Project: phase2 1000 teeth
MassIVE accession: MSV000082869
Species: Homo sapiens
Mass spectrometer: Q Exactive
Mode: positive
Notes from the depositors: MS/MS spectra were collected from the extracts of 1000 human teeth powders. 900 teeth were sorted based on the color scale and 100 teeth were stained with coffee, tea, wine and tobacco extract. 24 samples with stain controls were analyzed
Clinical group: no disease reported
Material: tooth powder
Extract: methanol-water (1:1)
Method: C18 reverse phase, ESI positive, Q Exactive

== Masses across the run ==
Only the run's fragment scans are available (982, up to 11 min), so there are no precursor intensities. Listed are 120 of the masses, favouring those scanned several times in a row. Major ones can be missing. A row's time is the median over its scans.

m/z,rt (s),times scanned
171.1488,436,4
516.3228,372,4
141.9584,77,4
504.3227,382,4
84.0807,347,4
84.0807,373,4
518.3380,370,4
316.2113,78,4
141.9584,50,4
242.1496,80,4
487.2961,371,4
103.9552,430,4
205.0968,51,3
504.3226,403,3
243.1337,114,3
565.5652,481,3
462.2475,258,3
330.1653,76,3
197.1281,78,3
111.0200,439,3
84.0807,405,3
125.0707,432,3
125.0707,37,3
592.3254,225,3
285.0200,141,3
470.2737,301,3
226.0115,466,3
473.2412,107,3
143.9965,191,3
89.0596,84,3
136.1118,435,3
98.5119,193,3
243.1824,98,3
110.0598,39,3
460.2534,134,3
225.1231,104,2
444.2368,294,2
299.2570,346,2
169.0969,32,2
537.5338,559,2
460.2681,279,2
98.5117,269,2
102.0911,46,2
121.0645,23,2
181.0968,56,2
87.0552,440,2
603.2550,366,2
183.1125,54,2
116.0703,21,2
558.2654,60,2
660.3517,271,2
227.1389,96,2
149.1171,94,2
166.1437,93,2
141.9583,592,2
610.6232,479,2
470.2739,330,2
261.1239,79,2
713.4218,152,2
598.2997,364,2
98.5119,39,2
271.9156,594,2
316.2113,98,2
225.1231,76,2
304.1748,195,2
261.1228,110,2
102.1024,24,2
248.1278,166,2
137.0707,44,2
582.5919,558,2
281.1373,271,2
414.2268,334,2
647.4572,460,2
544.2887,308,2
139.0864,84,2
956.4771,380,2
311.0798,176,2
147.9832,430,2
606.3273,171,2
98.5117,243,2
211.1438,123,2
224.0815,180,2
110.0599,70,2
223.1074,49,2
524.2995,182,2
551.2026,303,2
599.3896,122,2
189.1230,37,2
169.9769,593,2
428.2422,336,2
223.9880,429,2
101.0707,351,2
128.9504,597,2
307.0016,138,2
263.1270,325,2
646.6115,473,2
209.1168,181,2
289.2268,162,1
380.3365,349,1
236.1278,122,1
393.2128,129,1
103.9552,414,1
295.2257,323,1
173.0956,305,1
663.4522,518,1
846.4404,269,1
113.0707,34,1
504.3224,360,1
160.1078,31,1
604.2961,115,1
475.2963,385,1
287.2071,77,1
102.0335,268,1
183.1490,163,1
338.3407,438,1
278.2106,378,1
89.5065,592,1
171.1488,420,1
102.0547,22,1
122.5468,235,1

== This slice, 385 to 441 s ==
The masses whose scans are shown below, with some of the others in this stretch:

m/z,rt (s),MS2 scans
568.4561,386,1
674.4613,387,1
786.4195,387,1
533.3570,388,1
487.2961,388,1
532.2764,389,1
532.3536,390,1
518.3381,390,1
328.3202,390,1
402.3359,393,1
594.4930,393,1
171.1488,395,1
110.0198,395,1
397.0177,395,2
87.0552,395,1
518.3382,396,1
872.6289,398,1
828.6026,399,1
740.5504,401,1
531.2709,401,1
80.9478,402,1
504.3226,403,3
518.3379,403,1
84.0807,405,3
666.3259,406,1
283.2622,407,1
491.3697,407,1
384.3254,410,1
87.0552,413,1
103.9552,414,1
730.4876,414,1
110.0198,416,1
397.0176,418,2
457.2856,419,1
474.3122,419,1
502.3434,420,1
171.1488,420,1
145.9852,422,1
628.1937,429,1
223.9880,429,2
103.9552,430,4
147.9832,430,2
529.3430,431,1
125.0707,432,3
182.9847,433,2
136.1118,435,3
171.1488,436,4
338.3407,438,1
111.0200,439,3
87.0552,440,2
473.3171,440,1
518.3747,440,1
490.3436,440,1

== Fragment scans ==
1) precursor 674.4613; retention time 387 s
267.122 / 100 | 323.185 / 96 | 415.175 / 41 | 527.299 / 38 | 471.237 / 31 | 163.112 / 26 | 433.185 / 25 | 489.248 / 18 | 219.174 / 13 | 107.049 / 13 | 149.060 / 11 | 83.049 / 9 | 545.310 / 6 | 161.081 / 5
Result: Likely CC(C)(C)c1cc(CCC(=O)OCC(CO)(CO)COC(=O)CCc2cc(C(C)(C)C)c(O)c(C(C)(C)C)c2)cc(C(C)(C)C)c1O (C39H60O8, [M+NH4]+).
Peak assignments: 83.049: C5H7O+ | 107.049: C7H7O+ hydroxybenzyl | 149.060: C9H9O2+ | 161.081: C7H13O4+ | 163.112: C11H15O+ | 219.174: C15H23O+ | 267.122: C14H19O5+ | 323.185: C18H27O5+ | 433.185: C23H29O8+ | 489.248: C27H37O8+ | 545.310: C31H45O8+
Possible structures for C39H60O8 [M+NH4]+ (probability): 77% CC(C)(C)c1cc(CCC(=O)OCC(CO)(CO)COC(=O)CCc2cc(C(C)(C)C)c(O)c(C(C)(C)C)c2)cc(C(C)(C)C)c1O | 23% other

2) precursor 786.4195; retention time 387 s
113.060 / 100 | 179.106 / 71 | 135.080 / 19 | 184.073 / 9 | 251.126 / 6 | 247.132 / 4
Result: Fragments with one fitting formula: 135.080 C9H11O+, 113.060 C6H9O2+. No confident formula. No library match.

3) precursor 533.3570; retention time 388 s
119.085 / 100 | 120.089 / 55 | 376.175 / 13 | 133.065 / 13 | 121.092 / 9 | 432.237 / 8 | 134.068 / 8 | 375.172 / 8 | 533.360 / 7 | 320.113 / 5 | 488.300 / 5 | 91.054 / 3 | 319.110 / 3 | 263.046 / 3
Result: Candidate ion formulas, none certain: C30H49N2O6+ 0.51. If C30H49N2O6+: peaks explained: 488.300 C28H42NO6+, 432.237 C24H34NO6+, 376.175 C20H26NO6+, 320.113 C16H18NO6+, 133.065 C9H9O+, 119.085 C9H11+. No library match.

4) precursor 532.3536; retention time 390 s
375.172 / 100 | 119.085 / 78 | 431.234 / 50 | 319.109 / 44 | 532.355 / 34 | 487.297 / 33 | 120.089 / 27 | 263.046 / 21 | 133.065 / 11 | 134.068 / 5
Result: Neutral losses: C2H7N to 487.297. Fragments with one fitting formula: 119.085 C9H11+. No confident formula. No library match.

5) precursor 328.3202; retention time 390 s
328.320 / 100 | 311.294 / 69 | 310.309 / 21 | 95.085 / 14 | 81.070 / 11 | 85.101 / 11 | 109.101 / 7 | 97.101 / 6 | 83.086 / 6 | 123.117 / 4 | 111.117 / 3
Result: Likely NAE 18:0, CCCCCCCCCCCCCCCCCC(=O)NCCO or a close isomer (C20H41NO2, [M+H]+). Likely class: Organonitrogen compounds.
Peak assignments: 81.070: C6H9+ | 83.086: C6H11+ | 85.101: C6H13+ | 95.085: C7H11+ | 97.101: C7H13+ | 109.101: C8H13+ | 111.117: C8H15+ | 123.117: C9H15+ | 310.309: C20H40NO+ (loss of H2O) | 311.294: C20H39O2+ (loss of NH3) | 328.320: C20H42NO2+ precursor

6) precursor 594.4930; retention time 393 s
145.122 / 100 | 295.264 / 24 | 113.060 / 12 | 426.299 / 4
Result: Best ion formula, uncertain: C32H68NO8+.
Peak assignments: 113.060: C6H9O2+ | 145.122: C8H17O2+ | 295.264: C19H35O2+

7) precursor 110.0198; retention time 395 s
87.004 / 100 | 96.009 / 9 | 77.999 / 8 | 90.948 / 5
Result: Likely inorganic or metal-containing ion.

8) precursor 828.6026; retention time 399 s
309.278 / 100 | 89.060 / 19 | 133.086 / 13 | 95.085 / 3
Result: Tentatively CCCCCCCCC=CCCCCCCCC(=O)OCCOCCOCCOCCOCCOCCOCCOCCOCCOCCOCCOCCO or a related isomer (C42H82O14, [M+NH4]+).
Peak assignments: 89.060: C4H9O2+ | 133.086: C6H13O3+ | 309.278: C20H37O2+

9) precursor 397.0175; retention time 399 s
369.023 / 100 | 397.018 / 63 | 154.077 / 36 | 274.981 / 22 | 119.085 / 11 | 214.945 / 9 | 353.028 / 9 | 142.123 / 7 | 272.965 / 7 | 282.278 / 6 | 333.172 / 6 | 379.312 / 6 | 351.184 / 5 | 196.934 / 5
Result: Neutral losses: CO to 369.023. Fragments with one fitting formula: 142.123 C8H16NO+, 119.085 C9H11+. No confident formula. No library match.

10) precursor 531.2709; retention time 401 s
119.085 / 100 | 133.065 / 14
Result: Likely formula C31H40O6 ([M+Na]+, ion C31H40NaO6+). Likely class: Benzene and substituted derivatives. Another ion of the same compound would help confirm this.
Peak assignments: 119.085: C9H11+ | 133.065: C9H9O+

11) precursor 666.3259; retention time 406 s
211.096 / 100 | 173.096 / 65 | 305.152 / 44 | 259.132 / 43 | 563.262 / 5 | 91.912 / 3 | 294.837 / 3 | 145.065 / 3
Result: Candidate ion formulas, none certain: C37H48NO10+ 0.44. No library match.

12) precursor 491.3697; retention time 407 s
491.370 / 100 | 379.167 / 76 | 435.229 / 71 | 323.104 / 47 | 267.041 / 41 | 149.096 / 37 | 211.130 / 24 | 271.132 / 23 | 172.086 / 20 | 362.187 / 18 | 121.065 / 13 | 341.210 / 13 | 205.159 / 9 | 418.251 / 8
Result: Best ion formula, uncertain: C28H52NaO5+. A better scan would help confirm this.

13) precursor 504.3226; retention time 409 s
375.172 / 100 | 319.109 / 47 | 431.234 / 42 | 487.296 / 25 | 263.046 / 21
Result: Tentatively CC(C)(C)c1cc2c(c(C(C)(C)C)c1)OP(=O)(O)Oc1c(cc(C(C)(C)C)cc1C(C)(C)C)C2 (C29H43O4P, [M+NH4]+).
Peak assignments: 263.046: C13H12O4P+ | 319.109: C17H20O4P+ | 375.172: C21H28O4P+ | 431.234: C25H36O4P+ (loss of C4H11N) | 487.296: C29H44O4P+ (loss of NH3)
Possible structures for C29H43O4P [M+NH4]+ (probability): 63% CC(C)(C)c1cc2c(c(C(C)(C)C)c1)OP(=O)(O)Oc1c(cc(C(C)(C)C)cc1C(C)(C)C)C2 | 37% other

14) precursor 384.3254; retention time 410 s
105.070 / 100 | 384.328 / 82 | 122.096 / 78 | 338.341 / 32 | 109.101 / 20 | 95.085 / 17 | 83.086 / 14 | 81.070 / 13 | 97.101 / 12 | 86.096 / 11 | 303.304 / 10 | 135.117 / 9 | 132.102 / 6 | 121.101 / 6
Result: Fragments with one fitting formula: 135.117 C10H15+, 132.102 C6H14NO2+, 122.096 C8H12N+, 121.101 C9H13+, 109.101 C8H13+, 105.070 C8H9+, 97.101 C7H13+, 95.085 C7H11+, 86.096 C5H12N+, 83.086 C6H11+, 81.070 C6H9+. No confident formula. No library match.

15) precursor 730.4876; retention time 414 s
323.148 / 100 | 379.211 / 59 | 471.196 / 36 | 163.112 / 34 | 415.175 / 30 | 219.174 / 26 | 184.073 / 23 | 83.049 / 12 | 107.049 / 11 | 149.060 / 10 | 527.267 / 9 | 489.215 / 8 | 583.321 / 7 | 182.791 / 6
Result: Likely formula C42H64O9 ([M+NH4]+, ion C42H68NO9+). Likely class: Benzene and substituted derivatives.
Peak assignments: 83.049: C5H7O+ | 107.049: C7H7O+ | 149.060: C9H9O2+ | 163.112: C11H15O+ | 219.174: C15H23O+ | 323.148: C17H23O6+ | 379.211: C21H31O6+ | 415.175: C23H27O7+
Possible structures for C42H64O9 [M+NH4]+ (probability): 12% CCC(=O)OCC(CO)(COC(=O)CCc1cc(C(C)(C)C)c(O)c(C(C)(C)C)c1)COC(=O)CCc1cc(C(C)(C)C)c(O)c(C(C)(C)C)c1 (in silico) | 8% CC(C)(C)c1cc(CCC(=O)OCC(CO)(COCC2CO2)COC(=O)CCc2cc(C(C)(C)C)c(O)c(C(C)(C)C)c2)cc(C(C)(C)C)c1O (in silico) | 80% other

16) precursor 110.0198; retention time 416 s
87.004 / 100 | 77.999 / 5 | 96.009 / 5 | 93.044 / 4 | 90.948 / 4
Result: Likely inorganic or metal-containing ion. A better scan would help confirm this.

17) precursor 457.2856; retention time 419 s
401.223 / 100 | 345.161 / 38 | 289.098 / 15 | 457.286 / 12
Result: Likely formula C28H41O3P ([M+H]+, ion C28H42O3P+).
Peak assignments: 289.098: C16H18O3P+ | 345.161: C20H26O3P+ | 401.223: C24H34O3P+ (loss of C4H8) | 457.286: C28H42O3P+ precursor
Possible structures for C28H41O3P [M+H]+ (probability): 27% CC(C)(C)c1cc(C(C)(C)C)c2op(O)oc3c(C(C)(C)C)cc(C(C)(C)C)cc3c2c1 | 73% other

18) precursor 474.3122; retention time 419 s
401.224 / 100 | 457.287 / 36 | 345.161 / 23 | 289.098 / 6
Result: Appears at about the same time as scan 17, and the two masses fit one molecule, C28H41O3P, as [M+H]+ there and [M+NH4]+ here. That would make the ion C28H45NO3P+.
Peak assignments: 289.098: C16H18O3P+ | 345.161: C20H26O3P+ | 401.224: C24H34O3P+ (loss of C4H11N) | 457.287: C28H42O3P+ (loss of NH3)

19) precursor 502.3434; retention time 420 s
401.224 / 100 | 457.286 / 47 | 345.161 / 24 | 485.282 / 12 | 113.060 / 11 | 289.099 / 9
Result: Neutral losses: C2H7N to 457.286. Fragments with one fitting formula: 113.060 C6H9O2+. Candidate ion formulas, none certain: C30H49NO3P+ 0.17. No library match.

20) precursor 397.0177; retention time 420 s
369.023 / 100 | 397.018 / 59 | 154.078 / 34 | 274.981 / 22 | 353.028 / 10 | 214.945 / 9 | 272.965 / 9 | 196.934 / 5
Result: Neutral losses: CO to 369.023, CO2 to 353.028. Candidate ion formulas, none certain: C19H14BrN2O3+ 0.32. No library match.

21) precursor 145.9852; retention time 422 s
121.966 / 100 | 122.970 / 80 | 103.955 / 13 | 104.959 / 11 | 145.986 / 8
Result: Likely inorganic or metal-containing ion.

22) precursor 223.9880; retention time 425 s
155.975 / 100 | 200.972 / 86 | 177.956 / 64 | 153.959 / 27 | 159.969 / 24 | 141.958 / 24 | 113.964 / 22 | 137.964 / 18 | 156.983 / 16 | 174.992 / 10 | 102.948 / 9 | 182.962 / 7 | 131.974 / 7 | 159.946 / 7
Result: Likely inorganic or metal-containing ion.

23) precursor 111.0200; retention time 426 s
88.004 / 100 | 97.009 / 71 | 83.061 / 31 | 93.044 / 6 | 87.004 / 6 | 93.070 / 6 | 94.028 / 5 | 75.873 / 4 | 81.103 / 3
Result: Best ion formula, uncertain: C2H8O3P+. A better scan would help confirm this.

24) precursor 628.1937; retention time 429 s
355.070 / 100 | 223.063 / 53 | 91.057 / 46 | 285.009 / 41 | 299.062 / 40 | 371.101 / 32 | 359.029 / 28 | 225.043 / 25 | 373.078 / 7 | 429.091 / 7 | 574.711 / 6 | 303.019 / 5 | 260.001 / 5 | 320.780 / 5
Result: Likely siloxane background ion.

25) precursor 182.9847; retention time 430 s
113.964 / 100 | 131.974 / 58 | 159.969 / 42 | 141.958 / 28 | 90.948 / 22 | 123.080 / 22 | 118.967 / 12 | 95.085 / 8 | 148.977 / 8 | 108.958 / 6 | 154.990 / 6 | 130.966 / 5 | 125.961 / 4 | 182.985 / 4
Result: Likely iron adduct ion: FeC5H7N2O2+. A better scan would help confirm this.

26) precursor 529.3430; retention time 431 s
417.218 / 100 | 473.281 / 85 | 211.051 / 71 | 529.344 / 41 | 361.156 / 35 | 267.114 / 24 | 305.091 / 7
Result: Best ion formula, uncertain: C32H50O4P+.
Peak assignments: 211.051: C10H12O3P+ | 267.114: C14H20O3P+ | 361.156: C20H26O4P+ | 417.218: C24H34O4P+ | 473.281: C28H42O4P+ (loss of C4H8) | 529.344: C32H50O4P+ precursor

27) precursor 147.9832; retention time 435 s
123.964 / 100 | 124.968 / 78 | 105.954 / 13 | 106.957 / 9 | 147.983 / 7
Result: Likely inorganic or metal-containing ion.

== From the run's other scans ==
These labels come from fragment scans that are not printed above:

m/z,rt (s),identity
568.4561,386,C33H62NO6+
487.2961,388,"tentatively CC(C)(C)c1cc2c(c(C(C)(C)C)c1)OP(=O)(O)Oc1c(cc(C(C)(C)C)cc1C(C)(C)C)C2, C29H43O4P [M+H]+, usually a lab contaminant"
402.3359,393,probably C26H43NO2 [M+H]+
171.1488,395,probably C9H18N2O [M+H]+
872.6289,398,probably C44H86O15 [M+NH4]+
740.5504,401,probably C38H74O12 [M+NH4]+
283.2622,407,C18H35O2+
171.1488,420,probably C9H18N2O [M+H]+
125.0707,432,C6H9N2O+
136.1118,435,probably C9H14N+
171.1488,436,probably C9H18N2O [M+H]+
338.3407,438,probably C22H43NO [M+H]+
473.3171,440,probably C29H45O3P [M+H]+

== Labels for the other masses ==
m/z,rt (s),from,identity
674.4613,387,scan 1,"likely CC(C)(C)c1cc(CCC(=O)OCC(CO)(CO)COC(=O)CCc2cc(C(C)(C)C)c(O)c(C(C)(C)C)c2)cc(C(C)(C)C)c1O, C39H60O8 [M+NH4]+, usually a lab contaminant"
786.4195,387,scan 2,unlabelled
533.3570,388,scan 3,unlabelled
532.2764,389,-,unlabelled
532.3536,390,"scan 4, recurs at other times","unlabelled (perhaps background, or a peak's tail)"
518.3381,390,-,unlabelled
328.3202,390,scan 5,"likely NAE 18:0 or an isomer, C20H41NO2 [M+H]+"
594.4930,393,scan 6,tentatively C32H68NO8+
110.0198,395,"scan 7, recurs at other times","probably an inorganic or metal-containing ion (perhaps background, or a peak's tail)"
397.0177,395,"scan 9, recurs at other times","unlabelled (perhaps background, or a peak's tail)"
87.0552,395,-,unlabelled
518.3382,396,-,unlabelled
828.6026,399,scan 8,"tentatively CCCCCCCCC=CCCCCCCCC(=O)OCCOCCOCCOCCOCCOCCOCCOCCOCCOCCOCCOCCO or an isomer, C42H82O14 [M+NH4]+, usually a lab contaminant"
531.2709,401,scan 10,probably C31H40O6 [M+Na]+
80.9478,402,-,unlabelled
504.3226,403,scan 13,"tentatively CC(C)(C)c1cc2c(c(C(C)(C)C)c1)OP(=O)(O)Oc1c(cc(C(C)(C)C)cc1C(C)(C)C)C2, C29H43O4P [M+NH4]+, usually a lab contaminant"
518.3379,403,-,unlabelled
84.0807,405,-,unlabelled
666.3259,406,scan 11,unlabelled
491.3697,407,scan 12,tentatively C28H52NaO5+
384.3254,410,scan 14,unlabelled
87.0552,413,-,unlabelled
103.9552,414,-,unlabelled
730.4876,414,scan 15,probably C42H64O9 [M+NH4]+
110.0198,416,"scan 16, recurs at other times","probably an inorganic or metal-containing ion (perhaps background, or a peak's tail)"
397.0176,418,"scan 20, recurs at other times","unlabelled (perhaps background, or a peak's tail)"
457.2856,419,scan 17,probably C28H41O3P [M+H]+
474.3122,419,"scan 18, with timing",probably [M+NH4]+ of the molecule that gives 457.2856 (C28H41O3P)
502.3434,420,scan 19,unlabelled
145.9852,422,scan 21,probably an inorganic or metal-containing ion
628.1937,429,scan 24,probably a siloxane background ion
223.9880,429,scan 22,probably an inorganic or metal-containing ion
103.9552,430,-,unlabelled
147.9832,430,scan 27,probably an inorganic or metal-containing ion
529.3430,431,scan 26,tentatively C32H50O4P+
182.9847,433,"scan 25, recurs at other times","probably an iron adduct ion (perhaps background, or a peak's tail)"
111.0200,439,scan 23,tentatively C2H8O3P+
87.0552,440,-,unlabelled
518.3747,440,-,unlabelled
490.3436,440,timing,probably [M+NH4]+ of the molecule that gives 473.3171 (C29H45O3P)

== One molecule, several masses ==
- At 419 s, 2 masses probably come from one molecule, C28H41O3P: 457.2856 [M+H]+ and 474.3122 [M+NH4]+.
- At 440 s, 2 masses probably come from one molecule, C29H45O3P: 473.3171 [M+H]+ and 490.3436 [M+NH4]+.